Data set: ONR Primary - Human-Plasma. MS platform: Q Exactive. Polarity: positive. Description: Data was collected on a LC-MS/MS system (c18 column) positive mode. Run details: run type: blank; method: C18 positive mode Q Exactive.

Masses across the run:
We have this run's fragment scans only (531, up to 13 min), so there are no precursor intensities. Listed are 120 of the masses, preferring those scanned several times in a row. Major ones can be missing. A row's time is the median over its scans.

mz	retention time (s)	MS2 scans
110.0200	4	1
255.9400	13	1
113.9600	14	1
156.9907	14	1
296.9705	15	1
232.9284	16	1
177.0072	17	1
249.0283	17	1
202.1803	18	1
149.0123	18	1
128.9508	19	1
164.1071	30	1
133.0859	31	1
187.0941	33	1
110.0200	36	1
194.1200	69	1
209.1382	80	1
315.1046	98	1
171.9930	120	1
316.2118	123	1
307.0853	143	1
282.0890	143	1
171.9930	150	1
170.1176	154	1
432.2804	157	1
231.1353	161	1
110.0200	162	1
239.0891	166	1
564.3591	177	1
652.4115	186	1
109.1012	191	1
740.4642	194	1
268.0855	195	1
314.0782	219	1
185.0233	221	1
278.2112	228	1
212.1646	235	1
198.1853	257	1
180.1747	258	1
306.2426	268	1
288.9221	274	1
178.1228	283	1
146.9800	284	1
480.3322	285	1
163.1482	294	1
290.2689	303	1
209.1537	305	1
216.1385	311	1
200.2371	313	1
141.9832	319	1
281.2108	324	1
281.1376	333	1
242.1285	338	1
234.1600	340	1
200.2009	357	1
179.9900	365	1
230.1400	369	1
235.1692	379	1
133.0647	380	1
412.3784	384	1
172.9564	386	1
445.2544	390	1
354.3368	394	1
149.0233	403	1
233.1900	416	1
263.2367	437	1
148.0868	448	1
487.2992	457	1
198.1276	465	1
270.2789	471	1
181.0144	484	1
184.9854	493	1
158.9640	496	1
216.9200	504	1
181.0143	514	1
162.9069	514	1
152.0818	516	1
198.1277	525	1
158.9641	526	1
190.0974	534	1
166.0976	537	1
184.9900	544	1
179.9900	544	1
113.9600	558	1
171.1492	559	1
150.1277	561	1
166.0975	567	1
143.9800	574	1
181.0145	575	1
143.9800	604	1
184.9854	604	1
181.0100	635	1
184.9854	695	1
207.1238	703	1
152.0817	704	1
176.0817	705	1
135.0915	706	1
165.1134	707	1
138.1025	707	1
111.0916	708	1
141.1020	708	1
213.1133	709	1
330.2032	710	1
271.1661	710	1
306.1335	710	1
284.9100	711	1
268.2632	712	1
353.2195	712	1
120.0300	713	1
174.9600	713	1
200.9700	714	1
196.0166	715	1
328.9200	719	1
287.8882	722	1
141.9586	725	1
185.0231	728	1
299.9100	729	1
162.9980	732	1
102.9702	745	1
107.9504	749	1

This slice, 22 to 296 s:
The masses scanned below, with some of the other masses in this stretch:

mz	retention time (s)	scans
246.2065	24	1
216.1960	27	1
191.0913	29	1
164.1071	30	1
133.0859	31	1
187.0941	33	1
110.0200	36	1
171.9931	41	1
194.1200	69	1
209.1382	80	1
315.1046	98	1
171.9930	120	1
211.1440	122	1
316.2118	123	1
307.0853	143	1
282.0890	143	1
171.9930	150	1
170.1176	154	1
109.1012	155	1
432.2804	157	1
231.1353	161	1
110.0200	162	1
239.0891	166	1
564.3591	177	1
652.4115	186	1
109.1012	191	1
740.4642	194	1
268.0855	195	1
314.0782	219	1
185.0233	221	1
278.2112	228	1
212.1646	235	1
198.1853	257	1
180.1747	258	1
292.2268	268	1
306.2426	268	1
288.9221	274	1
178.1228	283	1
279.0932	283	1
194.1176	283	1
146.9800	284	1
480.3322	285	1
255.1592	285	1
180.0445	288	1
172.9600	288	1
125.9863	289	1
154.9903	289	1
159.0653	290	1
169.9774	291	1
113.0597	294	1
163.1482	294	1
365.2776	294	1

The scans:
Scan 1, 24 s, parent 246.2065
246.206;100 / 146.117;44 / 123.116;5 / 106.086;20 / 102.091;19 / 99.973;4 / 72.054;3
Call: C13H28NO3+; most likely C13H27NO3 as [M+H]+. No structure assigned.
Fragment ions:
- 102.091 C5H12NO+
- 106.086 C4H12NO2+
- 123.116 C9H15+
- 146.117 C7H16NO2+
- 246.206 C13H28NO3+ (precursor)
Possible structures for C13H27NO3 [M+H]+ (probability):
- 17% CC1(C)CC(O)CC(C)(C)N1CCOCCO (in silico)
- 9% CC(C)(O)CON1C(C)(C)CC(O)CC1(C)C
- 74% none of these

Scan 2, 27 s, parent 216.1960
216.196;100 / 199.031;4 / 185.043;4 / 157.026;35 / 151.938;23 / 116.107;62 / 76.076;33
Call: C12H26NO2+; most likely C12H25NO2 as [M+H]+. No structure assigned.
Fragment ions:
- 76.076 C3H10NO+
- 116.107 C6H14NO+
- 216.196 C12H26NO2+ (precursor)
Possible structures for C12H25NO2 [M+H]+ (probability):
- 46% 1-(2-hydroxypropyl)-2,2,6,6-tetramethylpiperidin-4-ol, CC(O)CN1C(C)(C)CC(O)CC1(C)C
- 4% 1-(2-methoxyethyl)-2,2,6,6-tetramethylpiperidin-4-ol, COCCN1C(C)(C)CC(O)CC1(C)C
- 4% 1-(3-hydroxypropyl)-2,2,6,6-tetramethylpiperidin-4-ol, CC1(C)CC(O)CC(C)(C)N1CCCO (in silico)
- 3% 2,2,6,6-tetramethyl-1-propan-2-yloxypiperidin-4-ol, CC(C)ON1C(C)(C)CC(O)CC1(C)C
- 43% none of these

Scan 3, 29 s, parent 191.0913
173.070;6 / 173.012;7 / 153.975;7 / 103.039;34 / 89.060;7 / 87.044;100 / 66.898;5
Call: Ion formula C8H15O5+; adduct and structure open.
Fragment ions:
- 87.044 C4H7O2+
- 89.060 C4H9O2+
- 103.039 C4H7O3+ loss of C4H8O2
Possible structures for C8H14O5 [M+H]+ (probability):
- 31% 2-(1,3-dioxolan-2-ylmethoxymethyl)-1,3-dioxolane, C1COC(COCC2OCCO2)O1
- 4% 2-[2-[2-(2-hydroxyethoxy)ethenoxy]ethenoxy]ethanol, OCCOC=COC=COCCO
- 65% none of these

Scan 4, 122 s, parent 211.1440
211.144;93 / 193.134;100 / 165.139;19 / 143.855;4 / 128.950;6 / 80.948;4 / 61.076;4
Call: C11H19N2O2+; most likely C11H18N2O2 as [M+H]+. No structure assigned.
Fragment ions:
- 61.076 C2H9N2+
- 165.139 C10H17N2+ loss of CH2O2
- 193.134 C11H17N2O+ loss of H2O
- 211.144 C11H19N2O2+ (precursor)

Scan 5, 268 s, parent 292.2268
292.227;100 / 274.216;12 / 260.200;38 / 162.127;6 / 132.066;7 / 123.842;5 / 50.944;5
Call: C18H30NO2+; most likely C18H29NO2 as [M+H]+. No structure assigned.
Fragment ions:
- 162.127 C11H16N+
- 260.200 C17H26NO+ loss of CH4O
- 274.216 C18H28NO+ loss of H2O
- 292.227 C18H30NO2+ (precursor)
Possible structures for C18H29NO2 [M+H]+ (probability):
- 34% COCCC1(CO)CCCN(CCCc2ccccc2)C1
- 11% COCCCC1(CO)CCCN(CCc2ccccc2)C1
- 55% none of these

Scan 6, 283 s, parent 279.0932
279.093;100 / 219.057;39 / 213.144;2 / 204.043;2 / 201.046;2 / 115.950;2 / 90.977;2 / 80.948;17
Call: Ion formula probably C18H16OP+.

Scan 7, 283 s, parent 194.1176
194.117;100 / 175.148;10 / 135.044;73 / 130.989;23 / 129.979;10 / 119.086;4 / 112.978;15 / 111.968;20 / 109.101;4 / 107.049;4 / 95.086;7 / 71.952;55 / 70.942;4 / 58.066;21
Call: C11H16NO2+; most likely C11H16NO2 as [M]+. No structure assigned.

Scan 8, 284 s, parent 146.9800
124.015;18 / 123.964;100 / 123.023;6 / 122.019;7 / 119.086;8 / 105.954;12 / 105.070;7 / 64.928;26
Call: Reads as inorganic or metal-containing ion. This scan alone may not settle the call.

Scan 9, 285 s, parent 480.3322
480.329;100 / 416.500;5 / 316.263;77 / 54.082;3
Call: Ion formula probably C27H46NO6+.
Fragment ions:
- 316.263 C21H34NO+
- 480.329 C27H46NO6+ (precursor)

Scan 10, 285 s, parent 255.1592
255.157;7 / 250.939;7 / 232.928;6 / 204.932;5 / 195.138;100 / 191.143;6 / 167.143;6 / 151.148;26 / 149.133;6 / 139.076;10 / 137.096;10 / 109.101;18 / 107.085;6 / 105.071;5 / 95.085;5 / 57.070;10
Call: C14H23O4+; most likely C14H22O4 as [M+H]+. No structure assigned.
Fragment ions:
- 57.070 C4H9+
- 95.085 C7H11+
- 107.085 C8H11+
- 109.101 C8H13+
- 137.096 C9H13O+
- 139.076 C8H11O2+
- 149.133 C11H17+
- 151.148 C11H19+
- 167.143 C11H19O+ loss of C3H4O3
- 191.143 C13H19O+ loss of CH2O2 + H2O
- 195.138 C12H19O2+ loss of C2H4O2
- 255.157 C14H23O4+ (precursor)

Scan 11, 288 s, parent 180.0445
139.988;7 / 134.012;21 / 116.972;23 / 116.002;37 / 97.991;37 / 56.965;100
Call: Likely calcium adduct ion: CaC6H10N3O+.

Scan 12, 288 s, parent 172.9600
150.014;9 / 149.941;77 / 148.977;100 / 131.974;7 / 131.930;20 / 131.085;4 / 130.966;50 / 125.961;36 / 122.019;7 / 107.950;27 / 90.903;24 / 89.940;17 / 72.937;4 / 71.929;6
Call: Reads as inorganic or metal-containing ion.

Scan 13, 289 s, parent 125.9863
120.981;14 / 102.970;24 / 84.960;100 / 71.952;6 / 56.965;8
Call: Likely calcium adduct ion: CaC3H4NO2+.

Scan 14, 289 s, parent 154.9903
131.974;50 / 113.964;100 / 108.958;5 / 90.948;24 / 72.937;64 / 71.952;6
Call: Reads as inorganic or metal-containing ion.

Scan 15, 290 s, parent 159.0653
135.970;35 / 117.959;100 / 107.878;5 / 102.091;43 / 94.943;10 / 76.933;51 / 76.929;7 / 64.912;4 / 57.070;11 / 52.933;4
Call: Reads as inorganic or metal-containing ion.

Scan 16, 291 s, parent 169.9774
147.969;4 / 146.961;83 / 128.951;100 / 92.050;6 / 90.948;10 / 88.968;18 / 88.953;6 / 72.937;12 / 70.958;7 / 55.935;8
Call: Reads as inorganic or metal-containing ion.

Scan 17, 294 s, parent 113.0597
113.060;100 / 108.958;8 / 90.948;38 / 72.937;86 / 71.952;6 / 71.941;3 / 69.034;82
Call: Ion formula C6H9O2+; adduct and structure open.

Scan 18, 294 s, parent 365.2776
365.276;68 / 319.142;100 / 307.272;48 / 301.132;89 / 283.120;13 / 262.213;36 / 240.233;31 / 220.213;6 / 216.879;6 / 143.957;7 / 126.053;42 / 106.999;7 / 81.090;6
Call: Ion formula probably C19H38N2NaO3+.

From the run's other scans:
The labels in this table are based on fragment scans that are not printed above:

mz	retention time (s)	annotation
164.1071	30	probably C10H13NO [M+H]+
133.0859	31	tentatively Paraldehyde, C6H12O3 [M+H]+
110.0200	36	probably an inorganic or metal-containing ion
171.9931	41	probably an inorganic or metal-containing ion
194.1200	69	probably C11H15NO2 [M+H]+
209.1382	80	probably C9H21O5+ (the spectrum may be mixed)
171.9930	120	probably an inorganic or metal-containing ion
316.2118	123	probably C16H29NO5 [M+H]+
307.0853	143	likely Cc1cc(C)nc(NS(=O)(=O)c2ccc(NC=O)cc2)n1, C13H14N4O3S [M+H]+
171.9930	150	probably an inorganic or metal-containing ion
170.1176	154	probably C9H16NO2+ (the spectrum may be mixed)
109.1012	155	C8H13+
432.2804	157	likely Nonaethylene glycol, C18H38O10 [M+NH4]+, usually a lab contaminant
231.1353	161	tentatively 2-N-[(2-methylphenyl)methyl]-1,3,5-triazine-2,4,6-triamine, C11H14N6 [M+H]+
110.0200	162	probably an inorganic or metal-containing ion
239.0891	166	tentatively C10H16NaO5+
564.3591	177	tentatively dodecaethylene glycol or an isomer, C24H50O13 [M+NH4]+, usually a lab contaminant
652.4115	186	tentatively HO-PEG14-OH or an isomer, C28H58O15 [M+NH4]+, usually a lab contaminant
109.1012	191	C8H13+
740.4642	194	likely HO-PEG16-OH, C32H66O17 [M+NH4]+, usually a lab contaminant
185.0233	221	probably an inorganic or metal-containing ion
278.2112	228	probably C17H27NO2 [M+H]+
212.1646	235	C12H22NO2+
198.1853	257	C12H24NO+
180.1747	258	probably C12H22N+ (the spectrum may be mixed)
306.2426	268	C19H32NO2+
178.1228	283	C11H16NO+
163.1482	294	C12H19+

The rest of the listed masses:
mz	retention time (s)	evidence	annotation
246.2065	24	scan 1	probably C13H27NO3 [M+H]+
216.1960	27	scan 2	probably C12H25NO2 [M+H]+
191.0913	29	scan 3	C8H15O5+
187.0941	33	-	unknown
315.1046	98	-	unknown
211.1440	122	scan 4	probably C11H18N2O2 [M+H]+
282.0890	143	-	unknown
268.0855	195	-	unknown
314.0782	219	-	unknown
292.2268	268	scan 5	probably C18H29NO2 [M+H]+
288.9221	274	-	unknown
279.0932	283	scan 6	tentatively C18H16OP+
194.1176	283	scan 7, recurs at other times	probably C11H16NO2 [M]+ (perhaps background, or a peak's tail)
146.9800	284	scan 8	probably an inorganic or metal-containing ion
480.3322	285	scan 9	tentatively C27H46NO6+
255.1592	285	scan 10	probably C14H22O4 [M+H]+
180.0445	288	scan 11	probably a calcium adduct ion
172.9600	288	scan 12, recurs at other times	probably an inorganic or metal-containing ion (perhaps background, or a peak's tail)
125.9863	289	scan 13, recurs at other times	probably a calcium adduct ion (perhaps background, or a peak's tail)
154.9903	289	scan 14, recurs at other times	probably an inorganic or metal-containing ion (perhaps background, or a peak's tail)
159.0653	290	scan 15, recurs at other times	probably an inorganic or metal-containing ion (perhaps background, or a peak's tail)
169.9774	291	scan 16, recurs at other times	probably an inorganic or metal-containing ion (perhaps background, or a peak's tail)
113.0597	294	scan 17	probably C6H9O2+
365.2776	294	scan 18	tentatively C19H38N2NaO3+